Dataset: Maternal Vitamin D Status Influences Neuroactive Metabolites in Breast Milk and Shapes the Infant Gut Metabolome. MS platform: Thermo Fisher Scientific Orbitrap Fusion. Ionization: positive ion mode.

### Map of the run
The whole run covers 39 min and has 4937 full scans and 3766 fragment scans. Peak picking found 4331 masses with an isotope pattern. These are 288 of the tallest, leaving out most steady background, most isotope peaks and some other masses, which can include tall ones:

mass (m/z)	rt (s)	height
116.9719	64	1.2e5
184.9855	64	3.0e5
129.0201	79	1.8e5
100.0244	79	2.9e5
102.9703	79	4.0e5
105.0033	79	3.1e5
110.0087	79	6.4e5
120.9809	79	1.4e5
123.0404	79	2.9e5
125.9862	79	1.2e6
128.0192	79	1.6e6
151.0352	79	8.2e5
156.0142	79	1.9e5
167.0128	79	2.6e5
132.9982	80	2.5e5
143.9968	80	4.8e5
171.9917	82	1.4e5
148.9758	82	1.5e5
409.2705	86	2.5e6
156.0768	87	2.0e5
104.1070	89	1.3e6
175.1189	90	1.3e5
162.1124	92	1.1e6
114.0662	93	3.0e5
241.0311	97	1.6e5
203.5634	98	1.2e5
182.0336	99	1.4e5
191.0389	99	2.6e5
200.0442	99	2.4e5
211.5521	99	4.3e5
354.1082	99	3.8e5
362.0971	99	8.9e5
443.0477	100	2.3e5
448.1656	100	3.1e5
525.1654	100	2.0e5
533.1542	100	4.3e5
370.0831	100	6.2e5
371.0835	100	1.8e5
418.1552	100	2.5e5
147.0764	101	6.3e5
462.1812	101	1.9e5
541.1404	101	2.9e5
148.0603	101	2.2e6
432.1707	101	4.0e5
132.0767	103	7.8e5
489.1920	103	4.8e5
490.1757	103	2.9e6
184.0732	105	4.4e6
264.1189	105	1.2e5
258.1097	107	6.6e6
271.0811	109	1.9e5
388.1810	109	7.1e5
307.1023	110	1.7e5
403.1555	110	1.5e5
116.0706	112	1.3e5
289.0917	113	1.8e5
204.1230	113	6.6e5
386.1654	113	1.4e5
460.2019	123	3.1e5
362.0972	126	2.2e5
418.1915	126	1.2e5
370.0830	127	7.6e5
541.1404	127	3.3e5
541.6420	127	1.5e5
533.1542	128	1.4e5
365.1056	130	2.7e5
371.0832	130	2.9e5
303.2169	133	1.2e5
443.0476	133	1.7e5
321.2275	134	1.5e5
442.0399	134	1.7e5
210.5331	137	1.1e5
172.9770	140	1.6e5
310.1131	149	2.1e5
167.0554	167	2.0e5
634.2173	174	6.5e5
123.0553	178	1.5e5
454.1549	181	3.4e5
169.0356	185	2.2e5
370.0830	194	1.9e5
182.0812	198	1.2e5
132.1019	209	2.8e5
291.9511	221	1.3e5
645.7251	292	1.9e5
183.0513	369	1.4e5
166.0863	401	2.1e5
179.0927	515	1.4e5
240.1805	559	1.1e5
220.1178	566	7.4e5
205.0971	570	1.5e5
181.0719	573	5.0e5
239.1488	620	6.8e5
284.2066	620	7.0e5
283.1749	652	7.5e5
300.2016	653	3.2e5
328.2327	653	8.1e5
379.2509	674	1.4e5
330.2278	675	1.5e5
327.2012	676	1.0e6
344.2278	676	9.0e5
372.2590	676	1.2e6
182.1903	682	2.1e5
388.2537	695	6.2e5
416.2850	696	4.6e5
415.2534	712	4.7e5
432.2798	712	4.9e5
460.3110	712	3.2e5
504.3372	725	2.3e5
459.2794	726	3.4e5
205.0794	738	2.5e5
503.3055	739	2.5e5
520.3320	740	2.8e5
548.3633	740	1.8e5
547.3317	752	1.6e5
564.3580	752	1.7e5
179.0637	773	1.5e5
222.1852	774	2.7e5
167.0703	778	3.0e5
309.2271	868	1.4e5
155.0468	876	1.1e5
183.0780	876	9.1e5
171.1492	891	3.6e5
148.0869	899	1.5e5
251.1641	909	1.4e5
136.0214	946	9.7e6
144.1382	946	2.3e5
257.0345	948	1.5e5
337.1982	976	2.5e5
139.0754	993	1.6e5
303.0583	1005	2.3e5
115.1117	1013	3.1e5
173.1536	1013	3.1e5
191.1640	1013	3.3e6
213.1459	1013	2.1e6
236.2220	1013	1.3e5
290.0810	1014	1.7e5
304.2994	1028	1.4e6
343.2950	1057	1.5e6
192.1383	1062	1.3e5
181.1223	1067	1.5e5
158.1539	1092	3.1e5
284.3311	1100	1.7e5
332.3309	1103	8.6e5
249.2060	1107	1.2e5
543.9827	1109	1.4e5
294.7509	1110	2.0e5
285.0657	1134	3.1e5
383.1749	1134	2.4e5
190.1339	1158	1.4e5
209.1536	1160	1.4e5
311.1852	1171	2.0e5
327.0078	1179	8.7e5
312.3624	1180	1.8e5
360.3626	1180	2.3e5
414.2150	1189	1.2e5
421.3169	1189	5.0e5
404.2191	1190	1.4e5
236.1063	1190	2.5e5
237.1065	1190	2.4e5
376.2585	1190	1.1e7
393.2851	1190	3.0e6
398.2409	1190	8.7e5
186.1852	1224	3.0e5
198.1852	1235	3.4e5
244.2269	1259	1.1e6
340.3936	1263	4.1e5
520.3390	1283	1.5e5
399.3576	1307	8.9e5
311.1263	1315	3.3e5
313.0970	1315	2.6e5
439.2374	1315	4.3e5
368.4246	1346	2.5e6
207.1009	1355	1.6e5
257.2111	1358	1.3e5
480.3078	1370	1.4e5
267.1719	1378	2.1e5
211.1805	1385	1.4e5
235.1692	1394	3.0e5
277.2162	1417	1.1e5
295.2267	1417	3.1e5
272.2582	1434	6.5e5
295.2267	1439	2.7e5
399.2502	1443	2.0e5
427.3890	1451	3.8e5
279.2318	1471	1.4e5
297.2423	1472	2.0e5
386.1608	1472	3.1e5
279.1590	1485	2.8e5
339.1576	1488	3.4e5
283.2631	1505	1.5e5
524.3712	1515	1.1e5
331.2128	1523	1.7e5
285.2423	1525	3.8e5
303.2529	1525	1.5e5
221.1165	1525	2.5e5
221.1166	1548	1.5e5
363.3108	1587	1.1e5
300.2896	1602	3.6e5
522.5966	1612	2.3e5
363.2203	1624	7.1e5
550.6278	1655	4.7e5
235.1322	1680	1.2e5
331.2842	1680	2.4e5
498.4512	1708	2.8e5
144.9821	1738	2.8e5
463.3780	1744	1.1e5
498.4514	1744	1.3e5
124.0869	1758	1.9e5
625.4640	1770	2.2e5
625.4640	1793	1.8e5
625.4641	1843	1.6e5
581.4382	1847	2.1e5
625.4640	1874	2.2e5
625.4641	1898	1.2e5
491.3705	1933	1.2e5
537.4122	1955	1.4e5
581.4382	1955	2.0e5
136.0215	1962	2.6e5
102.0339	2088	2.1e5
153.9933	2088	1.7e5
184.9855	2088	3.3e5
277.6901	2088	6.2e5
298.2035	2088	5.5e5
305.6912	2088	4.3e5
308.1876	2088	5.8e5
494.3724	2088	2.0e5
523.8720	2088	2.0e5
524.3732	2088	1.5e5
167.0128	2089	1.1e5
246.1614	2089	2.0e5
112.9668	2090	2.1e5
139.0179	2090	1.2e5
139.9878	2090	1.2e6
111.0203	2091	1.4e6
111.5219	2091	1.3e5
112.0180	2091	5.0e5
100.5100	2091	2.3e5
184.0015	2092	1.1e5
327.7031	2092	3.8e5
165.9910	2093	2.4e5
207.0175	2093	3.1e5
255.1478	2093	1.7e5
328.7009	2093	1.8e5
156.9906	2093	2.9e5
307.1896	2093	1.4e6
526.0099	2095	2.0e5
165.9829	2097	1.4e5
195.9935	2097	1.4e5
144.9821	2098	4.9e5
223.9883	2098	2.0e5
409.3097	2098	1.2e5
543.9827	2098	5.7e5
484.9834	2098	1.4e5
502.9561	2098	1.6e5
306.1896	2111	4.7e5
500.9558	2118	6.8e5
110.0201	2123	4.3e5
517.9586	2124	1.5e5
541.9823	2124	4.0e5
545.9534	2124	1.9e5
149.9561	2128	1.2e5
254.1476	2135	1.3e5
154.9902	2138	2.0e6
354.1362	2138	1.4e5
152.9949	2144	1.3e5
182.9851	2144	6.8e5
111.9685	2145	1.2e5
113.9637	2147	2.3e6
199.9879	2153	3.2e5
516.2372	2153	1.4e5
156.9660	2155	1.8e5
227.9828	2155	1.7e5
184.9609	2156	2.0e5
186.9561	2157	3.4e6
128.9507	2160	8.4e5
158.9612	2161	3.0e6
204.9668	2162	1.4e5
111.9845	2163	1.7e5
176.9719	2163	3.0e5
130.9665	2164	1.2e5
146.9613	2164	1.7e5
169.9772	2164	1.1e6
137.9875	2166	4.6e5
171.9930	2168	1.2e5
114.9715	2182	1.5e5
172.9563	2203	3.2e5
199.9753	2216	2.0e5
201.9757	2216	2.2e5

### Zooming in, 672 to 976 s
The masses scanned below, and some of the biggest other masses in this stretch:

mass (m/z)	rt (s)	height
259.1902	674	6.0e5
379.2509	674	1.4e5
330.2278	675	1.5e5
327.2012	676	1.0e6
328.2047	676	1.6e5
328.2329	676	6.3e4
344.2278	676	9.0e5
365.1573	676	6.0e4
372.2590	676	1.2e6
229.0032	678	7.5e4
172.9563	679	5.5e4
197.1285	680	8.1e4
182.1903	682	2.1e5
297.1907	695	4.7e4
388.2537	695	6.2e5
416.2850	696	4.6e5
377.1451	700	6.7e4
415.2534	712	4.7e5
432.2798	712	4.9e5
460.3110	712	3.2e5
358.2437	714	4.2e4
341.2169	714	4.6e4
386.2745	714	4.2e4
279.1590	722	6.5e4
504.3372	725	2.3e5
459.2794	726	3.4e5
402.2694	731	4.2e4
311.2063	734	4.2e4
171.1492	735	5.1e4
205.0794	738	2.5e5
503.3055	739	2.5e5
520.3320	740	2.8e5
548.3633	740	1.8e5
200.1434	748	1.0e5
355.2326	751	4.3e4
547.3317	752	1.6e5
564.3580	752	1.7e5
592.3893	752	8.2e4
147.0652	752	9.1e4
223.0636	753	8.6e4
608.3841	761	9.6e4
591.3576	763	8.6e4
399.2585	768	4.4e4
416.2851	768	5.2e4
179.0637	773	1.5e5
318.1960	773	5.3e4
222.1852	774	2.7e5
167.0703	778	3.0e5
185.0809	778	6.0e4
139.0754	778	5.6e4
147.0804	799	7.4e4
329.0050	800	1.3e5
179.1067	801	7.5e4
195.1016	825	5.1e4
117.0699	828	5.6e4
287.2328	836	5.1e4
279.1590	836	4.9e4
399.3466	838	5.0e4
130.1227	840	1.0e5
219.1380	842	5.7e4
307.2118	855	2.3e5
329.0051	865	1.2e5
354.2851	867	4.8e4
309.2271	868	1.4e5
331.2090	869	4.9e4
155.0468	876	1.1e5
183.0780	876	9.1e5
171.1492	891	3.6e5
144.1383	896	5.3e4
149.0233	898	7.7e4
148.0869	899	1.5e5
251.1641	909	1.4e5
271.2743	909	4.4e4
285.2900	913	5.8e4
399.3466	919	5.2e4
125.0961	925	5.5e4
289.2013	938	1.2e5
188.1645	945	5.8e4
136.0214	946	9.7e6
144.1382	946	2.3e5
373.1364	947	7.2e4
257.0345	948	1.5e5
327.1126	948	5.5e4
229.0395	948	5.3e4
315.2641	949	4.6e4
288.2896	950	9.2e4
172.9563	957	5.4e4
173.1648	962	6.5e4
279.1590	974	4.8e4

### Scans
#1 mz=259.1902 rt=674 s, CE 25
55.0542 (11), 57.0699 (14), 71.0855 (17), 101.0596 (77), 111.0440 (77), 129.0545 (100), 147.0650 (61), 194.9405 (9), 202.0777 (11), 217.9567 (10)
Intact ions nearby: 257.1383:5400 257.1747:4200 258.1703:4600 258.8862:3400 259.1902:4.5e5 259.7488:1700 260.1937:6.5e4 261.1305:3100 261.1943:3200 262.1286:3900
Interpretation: The ion is C14H27O4+. (p = 1.00).
Peak assignments: m/z 147.0650 C6H11O4+ loss of C8H16 | m/z 129.0545 C6H9O3+ loss of C8H18O | m/z 111.0440 C6H7O2+ | m/z 101.0596 C5H9O2+ loss of C9H18O2 | m/z 71.0855 C5H11+ loss of C9H16O4 | m/z 57.0699 C4H9+ | m/z 55.0542 C4H7+

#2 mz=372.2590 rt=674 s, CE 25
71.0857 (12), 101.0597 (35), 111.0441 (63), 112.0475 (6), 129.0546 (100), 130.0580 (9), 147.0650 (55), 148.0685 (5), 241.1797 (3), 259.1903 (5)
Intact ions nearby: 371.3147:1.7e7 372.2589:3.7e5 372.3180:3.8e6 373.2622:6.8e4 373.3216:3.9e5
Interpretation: Small ions: 129.0546 C6H9O3+, 111.0441 C6H7O2+, 101.0597 C5H9O2+, 71.0857 C5H11+. The spectrum may be mixed.

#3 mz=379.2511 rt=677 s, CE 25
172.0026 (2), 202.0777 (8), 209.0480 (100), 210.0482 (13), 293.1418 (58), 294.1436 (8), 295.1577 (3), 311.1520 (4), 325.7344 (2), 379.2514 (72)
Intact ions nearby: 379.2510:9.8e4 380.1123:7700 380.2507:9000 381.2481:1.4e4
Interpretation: Tentative formulas, best first: C19H39O5S+, score 0.71. If right, neutral C19H38O5S, [M+H]+. Under C19H39O5S+: assigned product ions: 293.1418 C13H25O5S+, 209.0480 C7H13O5S+.

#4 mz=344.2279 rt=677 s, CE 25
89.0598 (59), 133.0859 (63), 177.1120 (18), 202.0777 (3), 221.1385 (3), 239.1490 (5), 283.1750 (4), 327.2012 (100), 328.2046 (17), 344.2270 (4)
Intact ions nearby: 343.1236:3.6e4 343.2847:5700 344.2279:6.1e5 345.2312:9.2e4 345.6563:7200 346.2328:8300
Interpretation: Best structure, with high confidence: heptaethylene glycol, OCCOCCOCCOCCOCCOCCOCCO (C14H30O8, [M+NH4]+). (p = 0.95). Class: Organooxygen compounds.
Peak assignments: m/z 344.2270 precursor | m/z 327.2012 C14H31O8+ loss of NH3 | m/z 239.1490 C10H23O6+ (*OCCOCCOCCOCCOCCO) | m/z 177.1120 C8H17O4+ (*CCOCCOCCOCCO) | m/z 133.0859 C6H13O3+ (*CCOCCOCCO) | m/z 89.0598 C4H9O2+ (*CCOCCO)
Ranked candidates for C14H30O8 [M+NH4]+: heptaethylene glycol, OCCOCCOCCOCCOCCOCCOCCO: 95% | something else: 5%

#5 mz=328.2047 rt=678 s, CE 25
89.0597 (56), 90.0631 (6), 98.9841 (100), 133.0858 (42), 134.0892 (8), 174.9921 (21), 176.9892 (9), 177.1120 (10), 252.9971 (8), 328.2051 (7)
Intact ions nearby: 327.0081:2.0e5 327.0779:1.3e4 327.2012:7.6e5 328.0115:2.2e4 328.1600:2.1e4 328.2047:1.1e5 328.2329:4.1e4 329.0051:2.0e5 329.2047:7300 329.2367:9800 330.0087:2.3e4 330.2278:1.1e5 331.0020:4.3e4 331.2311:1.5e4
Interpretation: The ion is C14H31O8+. The selected precursor is its M+1 isotope peak.

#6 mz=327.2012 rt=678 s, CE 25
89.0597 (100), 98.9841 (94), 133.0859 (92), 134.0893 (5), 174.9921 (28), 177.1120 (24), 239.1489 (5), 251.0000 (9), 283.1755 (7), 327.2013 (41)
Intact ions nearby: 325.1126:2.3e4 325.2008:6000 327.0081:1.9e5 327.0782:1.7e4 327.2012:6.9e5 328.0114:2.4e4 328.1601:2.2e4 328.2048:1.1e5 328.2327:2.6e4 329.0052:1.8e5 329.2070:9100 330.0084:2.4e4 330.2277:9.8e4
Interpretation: Comes out with scan 4, and the two masses fit one molecule, C14H30O8, as [M+NH4]+ there and [M+H]+ here. Best structure, with high confidence: heptaethylene glycol, OCCOCCOCCOCCOCCOCCOCCO (C14H30O8, [M+H]+). (p = 0.93).
Peak assignments: m/z 327.2013 precursor | m/z 283.1755 C12H27O7+ loss of C2H4O | m/z 239.1489 C10H23O6+ (*OCCOCCOCCOCCOCCO) | m/z 177.1120 C8H17O4+ (*CCOCCOCCOCCO) | m/z 133.0859 C6H13O3+ (*CCOCCOCCO) | m/z 89.0597 C4H9O2+ (*CCOCCO)
Ranked candidates for C14H30O8 [M+H]+: heptaethylene glycol, OCCOCCOCCOCCOCCOCCOCCO: 93% | something else: 7%

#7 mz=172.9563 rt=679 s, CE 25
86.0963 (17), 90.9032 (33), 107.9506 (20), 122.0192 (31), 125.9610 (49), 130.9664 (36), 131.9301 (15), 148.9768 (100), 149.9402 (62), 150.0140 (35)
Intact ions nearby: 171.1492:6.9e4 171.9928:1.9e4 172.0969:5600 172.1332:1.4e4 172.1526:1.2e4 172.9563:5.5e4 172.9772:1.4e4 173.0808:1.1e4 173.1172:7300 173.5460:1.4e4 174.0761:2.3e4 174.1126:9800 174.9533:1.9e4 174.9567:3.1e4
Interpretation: Reads as inorganic or metal-containing ion. (p = 0.80)

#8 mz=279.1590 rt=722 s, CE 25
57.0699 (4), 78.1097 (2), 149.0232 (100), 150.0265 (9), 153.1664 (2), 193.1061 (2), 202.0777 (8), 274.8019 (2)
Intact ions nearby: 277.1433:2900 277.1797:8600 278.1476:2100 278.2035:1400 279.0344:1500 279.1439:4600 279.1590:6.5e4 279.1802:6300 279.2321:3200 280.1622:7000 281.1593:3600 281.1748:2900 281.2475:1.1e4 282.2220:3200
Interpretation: Tentative formulas, best first: C16H23O4+, score 0.43.

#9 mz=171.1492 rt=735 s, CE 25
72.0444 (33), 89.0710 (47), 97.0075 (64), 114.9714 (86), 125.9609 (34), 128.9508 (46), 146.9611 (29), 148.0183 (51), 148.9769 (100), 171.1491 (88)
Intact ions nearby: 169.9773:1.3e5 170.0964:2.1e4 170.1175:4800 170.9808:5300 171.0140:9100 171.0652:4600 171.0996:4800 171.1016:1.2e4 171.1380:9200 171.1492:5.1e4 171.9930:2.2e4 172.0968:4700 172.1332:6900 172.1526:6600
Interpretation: Ion formula probably C9H19N2O+. Some main peaks are unassigned, so the spectrum may be mixed. The spectrum may be mixed.

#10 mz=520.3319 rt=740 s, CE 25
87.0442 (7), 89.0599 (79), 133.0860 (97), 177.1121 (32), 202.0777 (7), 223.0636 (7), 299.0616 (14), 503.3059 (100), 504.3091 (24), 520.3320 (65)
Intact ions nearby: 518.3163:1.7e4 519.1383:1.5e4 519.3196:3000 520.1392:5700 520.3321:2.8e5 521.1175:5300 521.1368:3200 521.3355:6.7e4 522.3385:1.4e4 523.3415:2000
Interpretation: Level 3: C22H46O12 | [M+NH4]+ | undecaethylene glycol or isomer | OCCOCCOCCOCCOCCOCCOCCOCCOCCOCCOCCO.
Peak assignments: m/z 520.3320 precursor | m/z 503.3059 C22H47O12+ loss of NH3 | m/z 177.1121 C8H17O4+ | m/z 133.0860 C6H13O3+ | m/z 89.0599 C4H9O2+ | m/z 87.0442 C4H7O2+

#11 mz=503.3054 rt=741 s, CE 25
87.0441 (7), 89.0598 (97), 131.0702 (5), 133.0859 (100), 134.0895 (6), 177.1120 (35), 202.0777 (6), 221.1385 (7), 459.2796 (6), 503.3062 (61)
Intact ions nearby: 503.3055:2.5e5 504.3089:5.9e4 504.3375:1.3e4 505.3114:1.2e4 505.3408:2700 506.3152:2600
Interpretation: Comes out with scan 10, and the two masses fit one molecule, C22H46O12, as [M+NH4]+ there and [M+H]+ here. C22H46O12, seen as [M+H]+. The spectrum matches undecaethylene glycol, OCCOCCOCCOCCOCCOCCOCCOCCOCCOCCOCCO (MSI level 2). No standard was run, so an isomer is possible.
Peak assignments: m/z 503.3062 precursor | m/z 221.1385 C10H21O5+ (*CCOCCOCCOCCOCCO) | m/z 177.1120 C8H17O4+ (*CCOCCOCCOCCO) | m/z 133.0859 C6H13O3+ (*CCOCCOCCO) | m/z 131.0702 C6H11O3+ | m/z 89.0598 C4H9O2+ (*CCOCCO) | m/z 87.0441 C4H7O2+

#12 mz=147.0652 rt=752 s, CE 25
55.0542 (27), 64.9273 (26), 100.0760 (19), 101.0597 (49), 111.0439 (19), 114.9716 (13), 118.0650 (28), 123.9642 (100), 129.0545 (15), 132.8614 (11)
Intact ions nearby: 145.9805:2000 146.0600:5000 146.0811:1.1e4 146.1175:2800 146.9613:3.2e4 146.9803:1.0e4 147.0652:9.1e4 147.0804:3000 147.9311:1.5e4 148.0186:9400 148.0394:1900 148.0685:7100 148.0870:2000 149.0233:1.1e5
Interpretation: The ion is C6H11O4+. Some main peaks are unassigned, so the spectrum may be mixed.

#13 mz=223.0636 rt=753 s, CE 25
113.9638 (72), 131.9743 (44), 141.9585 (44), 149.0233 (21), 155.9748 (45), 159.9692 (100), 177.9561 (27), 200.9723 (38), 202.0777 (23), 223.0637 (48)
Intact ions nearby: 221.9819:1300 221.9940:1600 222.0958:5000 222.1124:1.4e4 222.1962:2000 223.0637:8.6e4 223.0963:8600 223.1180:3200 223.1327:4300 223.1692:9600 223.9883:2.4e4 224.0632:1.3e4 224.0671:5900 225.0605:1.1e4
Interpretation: Unassigned.

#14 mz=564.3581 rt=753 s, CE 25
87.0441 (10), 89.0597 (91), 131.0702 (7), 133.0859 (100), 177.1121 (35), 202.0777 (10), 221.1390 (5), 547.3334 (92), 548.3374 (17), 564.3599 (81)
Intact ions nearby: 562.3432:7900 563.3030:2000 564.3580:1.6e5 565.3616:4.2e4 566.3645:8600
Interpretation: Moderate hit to dodecaethylene glycol, OCCOCCOCCOCCOCCOCCOCCOCCOCCOCCOCCOCCO; C24H50O13 as [M+NH4]+. The formula is firmer than the structure.
Peak assignments: m/z 564.3599 precursor | m/z 547.3334 C24H51O13+ loss of NH3 | m/z 221.1390 C10H21O5+ | m/z 177.1121 C8H17O4+ | m/z 133.0859 C6H13O3+ | m/z 131.0702 C6H11O3+ | m/z 89.0597 C4H9O2+ | m/z 87.0441 C4H7O2+

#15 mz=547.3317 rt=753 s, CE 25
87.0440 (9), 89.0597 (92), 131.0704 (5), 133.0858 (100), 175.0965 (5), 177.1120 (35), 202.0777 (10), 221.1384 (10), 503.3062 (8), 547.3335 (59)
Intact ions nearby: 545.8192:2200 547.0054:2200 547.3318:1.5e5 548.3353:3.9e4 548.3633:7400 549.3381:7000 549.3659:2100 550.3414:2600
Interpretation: Comes out with scan 14, and the two masses fit one molecule, C24H50O13, as [M+NH4]+ there and [M+H]+ here. [M+H]+ of C24H50O13; best candidate, uncertain: dodecaethylene glycol, OCCOCCOCCOCCOCCOCCOCCOCCOCCOCCOCCOCCO. (p = 0.69). Class: Organooxygen compounds.
Peak assignments: m/z 547.3335 precursor | m/z 503.3062 C22H47O12+ loss of C2H4O | m/z 221.1384 C10H21O5+ | m/z 177.1120 C8H17O4+ | m/z 175.0965 C8H15O4+ | m/z 133.0858 C6H13O3+ | m/z 131.0704 C6H11O3+ | m/z 89.0597 C4H9O2+ | m/z 87.0440 C4H7O2+
Ranked candidates for C24H50O13 [M+H]+: dodecaethylene glycol, OCCOCCOCCOCCOCCOCCOCCOCCOCCOCCOCCOCCO: 69% | something else: 31%

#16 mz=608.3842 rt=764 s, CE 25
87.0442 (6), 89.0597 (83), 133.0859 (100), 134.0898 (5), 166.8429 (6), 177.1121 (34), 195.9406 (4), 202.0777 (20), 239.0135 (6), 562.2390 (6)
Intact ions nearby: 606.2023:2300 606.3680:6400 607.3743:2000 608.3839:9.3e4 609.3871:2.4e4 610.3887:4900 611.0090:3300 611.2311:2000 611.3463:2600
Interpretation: Best structure, with high confidence: HO-PEG13-OH, OCCOCCOCCOCCOCCOCCOCCOCCOCCOCCOCCOCCOCCO (C26H54O14, [M+NH4]+). (p = 0.95).
Peak assignments: m/z 177.1121 C8H17O4+ (*CCOCCOCCOCCO) | m/z 133.0859 C6H13O3+ (*CCOCCOCCO) | m/z 89.0597 C4H9O2+ (*CCOCCO) | m/z 87.0442 C4H7O2+
Ranked candidates for C26H54O14 [M+NH4]+: HO-PEG13-OH, OCCOCCOCCOCCOCCOCCOCCOCCOCCOCCOCCOCCOCCO: 95% | something else: 5%

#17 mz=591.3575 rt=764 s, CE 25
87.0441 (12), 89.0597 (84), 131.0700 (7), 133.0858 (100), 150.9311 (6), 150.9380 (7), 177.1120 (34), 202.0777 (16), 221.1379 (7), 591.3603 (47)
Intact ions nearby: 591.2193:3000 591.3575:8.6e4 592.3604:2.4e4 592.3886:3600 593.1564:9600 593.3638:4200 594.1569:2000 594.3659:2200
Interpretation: Comes out with scan 16, and together they fit one molecule, C26H54O14, as [M+NH4]+ there and [M+H]+ here. Formula C26H54O14, ion [M+H]+. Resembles HO-PEG13-OH (OCCOCCOCCOCCOCCOCCOCCOCCOCCOCCOCCOCCOCCO) but not peak for peak; possibly an isomer.
Peak assignments: m/z 591.3603 precursor | m/z 221.1379 C10H21O5+ | m/z 177.1120 C8H17O4+ | m/z 133.0858 C6H13O3+ | m/z 131.0700 C6H11O3+ | m/z 89.0597 C4H9O2+ | m/z 87.0441 C4H7O2+

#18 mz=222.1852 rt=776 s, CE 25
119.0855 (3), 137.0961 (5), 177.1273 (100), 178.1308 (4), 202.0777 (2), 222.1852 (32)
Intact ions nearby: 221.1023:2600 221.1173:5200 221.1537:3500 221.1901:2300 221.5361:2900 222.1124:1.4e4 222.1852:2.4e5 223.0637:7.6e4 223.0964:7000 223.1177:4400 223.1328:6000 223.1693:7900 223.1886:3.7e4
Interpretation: The ion is C14H24NO+. (p = 0.99).
Peak assignments: m/z 222.1852 precursor | m/z 177.1273 C12H17O+ loss of C2H7N | m/z 137.0961 C9H13O+ loss of C5H11N

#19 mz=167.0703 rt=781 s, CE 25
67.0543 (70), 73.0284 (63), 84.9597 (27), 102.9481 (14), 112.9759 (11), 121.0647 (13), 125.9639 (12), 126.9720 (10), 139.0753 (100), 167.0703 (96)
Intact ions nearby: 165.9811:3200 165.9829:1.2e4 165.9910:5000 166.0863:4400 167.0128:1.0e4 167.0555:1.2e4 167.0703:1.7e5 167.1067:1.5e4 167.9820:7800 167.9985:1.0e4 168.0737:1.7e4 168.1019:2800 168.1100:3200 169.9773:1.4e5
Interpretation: The ion is C9H11O3+. (p = 1.00).
Peak assignments: m/z 167.0703 precursor | m/z 139.0753 C8H11O2+ loss of CO | m/z 121.0647 C8H9O+ loss of CH2O2 | m/z 73.0284 C3H5O2+ loss of C6H6O | m/z 67.0543 C5H7+ loss of C4H4O3

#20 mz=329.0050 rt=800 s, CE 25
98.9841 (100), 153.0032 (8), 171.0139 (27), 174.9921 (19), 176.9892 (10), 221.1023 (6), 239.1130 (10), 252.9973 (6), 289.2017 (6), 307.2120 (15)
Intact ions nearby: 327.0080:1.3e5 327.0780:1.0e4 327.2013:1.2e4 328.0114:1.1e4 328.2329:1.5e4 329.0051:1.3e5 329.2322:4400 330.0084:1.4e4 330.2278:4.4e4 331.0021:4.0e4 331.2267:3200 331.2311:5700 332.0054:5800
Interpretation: Tentative formulas, best first: C12H10O9P+, score 0.70.

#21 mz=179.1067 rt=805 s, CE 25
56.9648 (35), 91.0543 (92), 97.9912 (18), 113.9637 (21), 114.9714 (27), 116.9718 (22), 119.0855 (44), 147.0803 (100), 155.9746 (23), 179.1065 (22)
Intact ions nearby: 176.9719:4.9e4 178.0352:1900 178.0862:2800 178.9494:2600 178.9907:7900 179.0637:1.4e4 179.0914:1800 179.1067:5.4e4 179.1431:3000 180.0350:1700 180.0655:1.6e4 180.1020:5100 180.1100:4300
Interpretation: The ion is C11H15O2+. (p = 1.00).
Peak assignments: m/z 179.1065 precursor | m/z 147.0803 C10H11O+ loss of CH4O | m/z 119.0855 C9H11+ loss of C2H4O2 | m/z 91.0543 C7H7+ loss of C4H8O2

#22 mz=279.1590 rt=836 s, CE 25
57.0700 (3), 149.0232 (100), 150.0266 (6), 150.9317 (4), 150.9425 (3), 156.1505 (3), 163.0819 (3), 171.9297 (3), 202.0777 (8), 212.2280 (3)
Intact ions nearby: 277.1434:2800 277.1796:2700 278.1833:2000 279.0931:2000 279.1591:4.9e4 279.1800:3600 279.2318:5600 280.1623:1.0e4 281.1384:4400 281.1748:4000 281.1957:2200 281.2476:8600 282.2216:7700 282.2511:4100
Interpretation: Ion C16H23O4+, likely [M+H]+ of C16H22O4; structure open. (p = 0.80).
Peak assignments: m/z 149.0232 C8H5O3+ loss of C8H18O
Ranked candidates for C16H22O4 [M+H]+: Dibutyl phthalate, CCCCOC(=O)c1ccccc1C(=O)OCCCC: 23% | Diisobutyl phthalate, CC(C)COC(=O)c1ccccc1C(=O)OCC(C)C: 16% | Octyl hydrogen phthalate, CCCCCCCCOC(=O)c1ccccc1C(=O)O: 5% | something else: 56%

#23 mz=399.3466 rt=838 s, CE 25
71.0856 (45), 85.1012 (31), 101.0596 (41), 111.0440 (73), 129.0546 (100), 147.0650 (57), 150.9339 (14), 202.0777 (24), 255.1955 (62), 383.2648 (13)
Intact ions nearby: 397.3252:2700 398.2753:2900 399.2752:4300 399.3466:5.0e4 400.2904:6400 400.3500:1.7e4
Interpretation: Ion C24H47O4+, likely [M+H]+ of C24H46O4; structure open. (p = 0.99). Class: Fatty Acyls.
Peak assignments: m/z 255.1955 C15H27O3+ loss of C9H20O | m/z 147.0650 C6H11O4+ | m/z 129.0546 C6H9O3+ | m/z 111.0440 C6H7O2+ | m/z 101.0596 C5H9O2+ | m/z 85.1012 C6H13+ | m/z 71.0856 C5H11+
Ranked candidates for C24H46O4 [M+H]+: bis(7-methyloctyl) hexanedioate, CC(C)CCCCCCOC(=O)CCCCC(=O)OCCCCCCC(C)C: 21% | bis(3,5,5-trimethylhexyl) hexanedioate, CC(CCOC(=O)CCCCC(=O)OCCC(C)CC(C)(C)C)CC(C)(C)C: 5% | something else: 74%

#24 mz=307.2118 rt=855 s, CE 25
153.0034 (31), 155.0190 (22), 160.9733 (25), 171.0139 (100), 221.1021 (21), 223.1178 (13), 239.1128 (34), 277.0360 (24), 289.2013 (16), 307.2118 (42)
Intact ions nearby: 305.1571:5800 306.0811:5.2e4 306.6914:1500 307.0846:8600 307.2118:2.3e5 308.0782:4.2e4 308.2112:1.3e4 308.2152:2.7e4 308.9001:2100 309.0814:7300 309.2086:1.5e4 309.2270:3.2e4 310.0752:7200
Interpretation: Mass differences fit H2O to 289.2013.

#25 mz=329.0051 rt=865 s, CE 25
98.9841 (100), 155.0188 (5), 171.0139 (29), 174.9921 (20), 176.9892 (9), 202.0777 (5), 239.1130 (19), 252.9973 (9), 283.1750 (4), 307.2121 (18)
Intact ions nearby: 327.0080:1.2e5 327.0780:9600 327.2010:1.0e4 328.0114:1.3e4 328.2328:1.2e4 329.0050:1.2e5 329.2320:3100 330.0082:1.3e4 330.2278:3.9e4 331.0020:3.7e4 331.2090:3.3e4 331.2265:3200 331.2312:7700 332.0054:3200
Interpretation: Ion formula probably C9H19Cl3O4P+. The selected precursor is its M+2 isotope peak. (p = 0.87)

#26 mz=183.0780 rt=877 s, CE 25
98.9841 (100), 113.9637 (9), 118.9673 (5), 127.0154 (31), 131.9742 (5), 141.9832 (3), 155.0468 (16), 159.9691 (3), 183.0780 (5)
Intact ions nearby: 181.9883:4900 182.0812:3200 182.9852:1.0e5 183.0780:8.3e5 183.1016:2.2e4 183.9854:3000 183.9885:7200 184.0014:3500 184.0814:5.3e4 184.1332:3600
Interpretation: Best structure, with high confidence: Triethyl phosphate, CCOP(=O)(OCC)OCC (C6H15O4P, [M+H]+). (p = 0.97).
Peak assignments: m/z 183.0780 precursor | m/z 155.0468 C4H12O4P+ loss of C2H4 | m/z 127.0154 C2H8O4P+ loss of C4H8 | m/z 98.9841 H4O4P+ loss of C6H12
Ranked candidates for C6H15O4P [M+H]+: Triethyl phosphate, CCOP(=O)(OCC)OCC: 97% | something else: 3%

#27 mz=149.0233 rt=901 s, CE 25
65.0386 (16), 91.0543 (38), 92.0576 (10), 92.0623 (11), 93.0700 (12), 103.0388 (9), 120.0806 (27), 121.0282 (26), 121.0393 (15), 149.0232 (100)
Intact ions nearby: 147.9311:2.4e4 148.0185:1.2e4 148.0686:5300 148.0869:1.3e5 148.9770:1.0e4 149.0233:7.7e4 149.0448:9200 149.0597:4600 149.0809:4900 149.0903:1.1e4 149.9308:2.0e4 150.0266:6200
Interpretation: Mass differences fit CO to 121.0282.

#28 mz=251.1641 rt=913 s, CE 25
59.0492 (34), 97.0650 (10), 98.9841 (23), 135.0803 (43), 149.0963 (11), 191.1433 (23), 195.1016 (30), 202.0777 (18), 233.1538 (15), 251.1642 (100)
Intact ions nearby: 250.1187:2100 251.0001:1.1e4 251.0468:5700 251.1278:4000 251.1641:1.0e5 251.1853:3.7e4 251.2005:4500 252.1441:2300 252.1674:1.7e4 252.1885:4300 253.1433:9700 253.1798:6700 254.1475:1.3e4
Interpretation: The ion is C15H23O3+. (p = 1.00).
Peak assignments: m/z 251.1642 precursor | m/z 233.1538 C15H21O2+ loss of H2O | m/z 195.1016 C11H15O3+ loss of C4H8 | m/z 191.1433 C13H19O+ loss of C2H4O2 | m/z 149.0963 C10H13O+ loss of C5H10O2 | m/z 135.0803 C9H11O+ loss of C6H12O2 | m/z 97.0650 C6H9O+ loss of C9H14O2 | m/z 59.0492 C3H7O+ loss of C12H16O2

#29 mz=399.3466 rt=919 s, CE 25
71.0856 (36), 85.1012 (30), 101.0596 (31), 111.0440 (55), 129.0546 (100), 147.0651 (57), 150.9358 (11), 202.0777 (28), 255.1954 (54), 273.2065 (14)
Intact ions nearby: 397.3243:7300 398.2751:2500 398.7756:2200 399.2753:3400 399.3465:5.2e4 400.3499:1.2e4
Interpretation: Ion C24H47O4+, likely [M+H]+ of C24H46O4; structure open. (p = 0.98).
Peak assignments: m/z 273.2065 C15H29O4+ loss of C9H18 | m/z 255.1954 C15H27O3+ loss of C9H20O | m/z 147.0651 C6H11O4+ | m/z 129.0546 C6H9O3+ | m/z 111.0440 C6H7O2+ | m/z 101.0596 C5H9O2+ | m/z 85.1012 C6H13+ | m/z 71.0856 C5H11+
Ranked candidates for C24H46O4 [M+H]+: bis(7-methyloctyl) hexanedioate, CC(C)CCCCCCOC(=O)CCCCC(=O)OCCCCCCC(C)C: 21% | bis(3,5,5-trimethylhexyl) hexanedioate, CC(CCOC(=O)CCCCC(=O)OCCC(C)CC(C)(C)C)CC(C)(C)C: 5% | something else: 74%

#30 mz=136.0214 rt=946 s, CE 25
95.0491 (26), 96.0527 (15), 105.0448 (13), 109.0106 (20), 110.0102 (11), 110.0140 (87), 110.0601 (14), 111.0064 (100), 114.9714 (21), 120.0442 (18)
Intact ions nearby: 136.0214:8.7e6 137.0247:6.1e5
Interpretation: Ion formula probably C7H6NS+. Some main peaks are unassigned, so the spectrum may be mixed.

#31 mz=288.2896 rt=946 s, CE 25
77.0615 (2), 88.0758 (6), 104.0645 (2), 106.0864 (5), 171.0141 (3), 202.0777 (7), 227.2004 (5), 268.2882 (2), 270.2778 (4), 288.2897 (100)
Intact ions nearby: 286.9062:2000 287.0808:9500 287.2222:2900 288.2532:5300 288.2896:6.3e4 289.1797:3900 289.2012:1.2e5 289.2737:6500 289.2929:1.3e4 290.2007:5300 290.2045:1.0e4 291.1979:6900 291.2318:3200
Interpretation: Ion formula probably C17H38NO2+.

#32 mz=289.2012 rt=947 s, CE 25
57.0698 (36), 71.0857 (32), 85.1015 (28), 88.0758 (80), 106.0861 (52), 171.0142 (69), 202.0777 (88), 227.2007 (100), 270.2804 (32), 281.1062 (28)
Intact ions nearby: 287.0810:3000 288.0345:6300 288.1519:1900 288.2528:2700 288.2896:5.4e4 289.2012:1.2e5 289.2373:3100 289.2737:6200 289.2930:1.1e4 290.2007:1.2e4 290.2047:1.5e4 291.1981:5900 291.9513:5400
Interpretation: Small ions: 88.0758 C4H10NO+, 85.1015 C6H13+, 71.0857 C5H11+, 57.0698 C4H9+.

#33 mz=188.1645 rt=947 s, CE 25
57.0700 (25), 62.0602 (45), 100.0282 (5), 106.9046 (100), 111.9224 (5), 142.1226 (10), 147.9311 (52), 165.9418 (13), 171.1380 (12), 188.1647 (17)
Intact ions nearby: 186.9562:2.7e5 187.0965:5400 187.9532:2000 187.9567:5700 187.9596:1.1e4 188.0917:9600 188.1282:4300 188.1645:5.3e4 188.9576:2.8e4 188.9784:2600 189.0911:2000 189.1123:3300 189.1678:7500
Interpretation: Ion formula probably C10H22NO2+. Some main peaks are unassigned, so the spectrum may be mixed. The spectrum may be mixed.

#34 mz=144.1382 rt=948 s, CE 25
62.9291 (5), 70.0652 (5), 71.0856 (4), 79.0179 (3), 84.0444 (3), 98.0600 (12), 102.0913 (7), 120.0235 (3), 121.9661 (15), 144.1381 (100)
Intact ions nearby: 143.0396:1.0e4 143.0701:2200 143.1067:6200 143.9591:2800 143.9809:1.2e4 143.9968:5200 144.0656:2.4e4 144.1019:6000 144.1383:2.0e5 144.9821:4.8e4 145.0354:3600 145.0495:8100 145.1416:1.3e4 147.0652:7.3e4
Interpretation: Ion C8H18NO+, likely [M+H]+ of C8H17NO; structure open.

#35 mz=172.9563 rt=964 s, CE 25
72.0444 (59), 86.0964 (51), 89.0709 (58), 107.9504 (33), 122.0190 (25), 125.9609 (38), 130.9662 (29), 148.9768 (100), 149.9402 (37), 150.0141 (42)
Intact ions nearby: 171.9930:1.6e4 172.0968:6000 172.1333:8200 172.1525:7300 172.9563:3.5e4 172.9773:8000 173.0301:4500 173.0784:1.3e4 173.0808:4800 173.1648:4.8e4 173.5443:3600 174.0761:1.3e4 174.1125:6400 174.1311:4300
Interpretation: Reads as inorganic or metal-containing ion. (p = 0.80) The spectrum may be mixed.

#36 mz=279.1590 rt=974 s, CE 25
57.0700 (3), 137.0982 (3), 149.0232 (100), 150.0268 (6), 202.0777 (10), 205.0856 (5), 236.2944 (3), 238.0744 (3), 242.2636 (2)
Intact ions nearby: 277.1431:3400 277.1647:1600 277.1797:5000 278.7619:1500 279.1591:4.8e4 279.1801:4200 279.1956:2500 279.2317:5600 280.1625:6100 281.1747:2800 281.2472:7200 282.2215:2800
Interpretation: Ion C16H23O4+, likely [M+H]+ of C16H22O4; structure open. (p = 0.97).
Peak assignments: m/z 205.0856 C12H13O3+ loss of C4H10O | m/z 149.0232 C8H5O3+ loss of C8H18O

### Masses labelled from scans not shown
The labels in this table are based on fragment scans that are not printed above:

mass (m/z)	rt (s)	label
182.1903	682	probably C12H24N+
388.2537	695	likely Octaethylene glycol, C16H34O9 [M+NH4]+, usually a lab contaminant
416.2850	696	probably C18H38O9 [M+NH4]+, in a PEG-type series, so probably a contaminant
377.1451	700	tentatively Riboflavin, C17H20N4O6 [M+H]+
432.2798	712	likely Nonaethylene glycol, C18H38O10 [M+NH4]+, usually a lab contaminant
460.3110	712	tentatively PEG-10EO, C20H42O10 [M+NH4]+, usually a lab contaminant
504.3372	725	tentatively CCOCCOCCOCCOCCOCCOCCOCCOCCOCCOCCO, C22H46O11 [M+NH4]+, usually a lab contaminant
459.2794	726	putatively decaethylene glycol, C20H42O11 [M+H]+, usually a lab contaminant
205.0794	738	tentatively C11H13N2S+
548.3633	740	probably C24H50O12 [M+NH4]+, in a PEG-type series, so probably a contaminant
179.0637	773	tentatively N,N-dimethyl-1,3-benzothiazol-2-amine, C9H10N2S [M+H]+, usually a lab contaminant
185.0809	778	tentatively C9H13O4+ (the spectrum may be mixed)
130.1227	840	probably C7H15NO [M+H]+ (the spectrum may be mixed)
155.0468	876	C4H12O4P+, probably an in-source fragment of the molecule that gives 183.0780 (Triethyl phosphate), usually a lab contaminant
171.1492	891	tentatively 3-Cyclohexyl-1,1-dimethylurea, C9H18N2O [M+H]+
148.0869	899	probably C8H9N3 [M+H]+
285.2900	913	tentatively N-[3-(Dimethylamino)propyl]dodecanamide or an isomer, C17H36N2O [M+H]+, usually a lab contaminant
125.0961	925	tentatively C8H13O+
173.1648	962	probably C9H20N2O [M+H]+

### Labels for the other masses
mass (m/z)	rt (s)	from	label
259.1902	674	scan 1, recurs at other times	C14H27O4+ (perhaps background, or a peak's tail)
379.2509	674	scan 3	unassigned
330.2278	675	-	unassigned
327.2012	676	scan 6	heptaethylene glycol, C14H30O8 [M+H]+, usually a lab contaminant
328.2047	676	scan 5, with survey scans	probably an isotope peak of 327.2012
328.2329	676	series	likely an ethoxylated polymer, in a series 44.026 Da apart in neutral mass
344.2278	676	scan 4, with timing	probably [M+NH4]+ of the molecule that gives 327.2012 (heptaethylene glycol), usually a lab contaminant
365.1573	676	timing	probably [M+K]+ of the molecule that gives 327.2012 (heptaethylene glycol), usually a lab contaminant
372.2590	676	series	likely an ethoxylated polymer, in a series 44.026 Da apart in neutral mass
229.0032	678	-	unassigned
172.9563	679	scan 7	probably an inorganic or metal-containing ion
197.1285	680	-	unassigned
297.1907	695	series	likely an ethoxylated polymer, in a series 44.026 Da apart in neutral mass
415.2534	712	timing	probably [M+H]+ of the molecule that gives 432.2798 (likely Nonaethylene glycol), usually a lab contaminant
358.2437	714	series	likely an ethoxylated polymer, in a series 44.026 Da apart in neutral mass
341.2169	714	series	likely an ethoxylated polymer, in a series 44.026 Da apart in neutral mass
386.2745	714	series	likely an ethoxylated polymer, in a series 44.026 Da apart in neutral mass
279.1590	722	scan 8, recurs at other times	unassigned (perhaps background, or a peak's tail)
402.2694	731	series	likely an ethoxylated polymer, in a series 44.026 Da apart in neutral mass
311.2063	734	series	likely an ethoxylated polymer, in a series 44.026 Da apart in neutral mass
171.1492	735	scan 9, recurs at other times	tentatively C9H19N2O+ (the spectrum may be mixed) (perhaps background, or a peak's tail)
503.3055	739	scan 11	putatively undecaethylene glycol, C22H46O12 [M+H]+, usually a lab contaminant
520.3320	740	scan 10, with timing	probably [M+NH4]+ of the molecule that gives 503.3055 (putatively undecaethylene glycol), usually a lab contaminant
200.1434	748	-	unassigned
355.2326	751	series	likely an ethoxylated polymer, in a series 44.026 Da apart in neutral mass
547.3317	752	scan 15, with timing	probably [M+H]+ of the molecule that gives 564.3580 (tentatively dodecaethylene glycol or an isomer), usually a lab contaminant
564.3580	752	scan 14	tentatively dodecaethylene glycol or an isomer, C24H50O13 [M+NH4]+, usually a lab contaminant
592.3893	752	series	likely an ethoxylated polymer, in a series 44.026 Da apart in neutral mass
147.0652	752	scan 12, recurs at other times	probably C6H11O4+ (the spectrum may be mixed) (perhaps background, or a peak's tail)
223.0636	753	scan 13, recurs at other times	unassigned (perhaps background, or a peak's tail)
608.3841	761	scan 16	HO-PEG13-OH, C26H54O14 [M+NH4]+, usually a lab contaminant
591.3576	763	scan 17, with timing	probably [M+H]+ of the molecule that gives 608.3841 (HO-PEG13-OH), usually a lab contaminant
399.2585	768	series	likely an ethoxylated polymer, in a series 44.026 Da apart in neutral mass
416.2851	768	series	likely an ethoxylated polymer, in a series 44.026 Da apart in neutral mass
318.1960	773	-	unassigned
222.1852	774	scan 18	C14H24NO+
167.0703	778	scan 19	C9H11O3+
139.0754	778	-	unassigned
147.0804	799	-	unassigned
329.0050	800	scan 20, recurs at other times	unassigned (perhaps background, or a peak's tail)
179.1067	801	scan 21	C11H15O2+
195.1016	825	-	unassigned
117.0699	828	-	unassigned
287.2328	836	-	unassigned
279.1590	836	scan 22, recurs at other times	probably C16H22O4 [M+H]+ (perhaps background, or a peak's tail)
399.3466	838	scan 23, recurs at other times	probably C24H46O4 [M+H]+ (perhaps background, or a peak's tail)
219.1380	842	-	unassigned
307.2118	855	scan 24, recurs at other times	unassigned (perhaps background, or a peak's tail)
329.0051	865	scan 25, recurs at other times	perhaps an isotope peak of C9H19Cl3O4P+ (perhaps background, or a peak's tail)
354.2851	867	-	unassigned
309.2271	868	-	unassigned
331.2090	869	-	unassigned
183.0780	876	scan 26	Triethyl phosphate, C6H15O4P [M+H]+, usually a lab contaminant
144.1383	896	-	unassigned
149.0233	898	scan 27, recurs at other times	unassigned (perhaps background, or a peak's tail)
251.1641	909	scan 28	C15H23O3+
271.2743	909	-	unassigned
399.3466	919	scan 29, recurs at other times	probably C24H46O4 [M+H]+ (perhaps background, or a peak's tail)
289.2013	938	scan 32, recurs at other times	unassigned (perhaps background, or a peak's tail)
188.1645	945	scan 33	tentatively C10H22NO2+ (the spectrum may be mixed)
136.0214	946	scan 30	tentatively C7H6NS+ (the spectrum may be mixed)
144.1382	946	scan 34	probably C8H17NO [M+H]+
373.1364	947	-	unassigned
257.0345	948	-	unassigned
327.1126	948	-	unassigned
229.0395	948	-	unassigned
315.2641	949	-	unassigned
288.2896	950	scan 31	tentatively C17H38NO2+
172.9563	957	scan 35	probably an inorganic or metal-containing ion
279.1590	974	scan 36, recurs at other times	probably C16H22O4 [M+H]+ (perhaps background, or a peak's tail)

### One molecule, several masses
- At 676 s, 3 masses probably come from one molecule, heptaethylene glycol (C14H30O8), usually a lab contaminant: 327.2012 [M+H]+, 344.2278 [M+NH4]+ and 365.1573 [M+K]+.
- At 712 s, 2 masses probably come from one molecule, likely Nonaethylene glycol (C18H38O10), usually a lab contaminant: 432.2798 [M+NH4]+ and 415.2534 [M+H]+.
- At 739 s, 2 masses probably come from one molecule, putatively undecaethylene glycol (C22H46O12), usually a lab contaminant: 503.3055 [M+H]+ and 520.3320 [M+NH4]+.
- At 752 s, 2 masses probably come from one molecule, tentatively dodecaethylene glycol or an isomer (C24H50O13), usually a lab contaminant: 564.3580 [M+NH4]+ and 547.3317 [M+H]+.
- At 761 s, 2 masses probably come from one molecule, HO-PEG13-OH (C26H54O14), usually a lab contaminant: 608.3841 [M+NH4]+ and 591.3576 [M+H]+.
- At 876 s, 2 masses probably come from one molecule, Triethyl phosphate (C6H15O4P), usually a lab contaminant: 183.0780 [M+H]+ and 155.0468 fragment.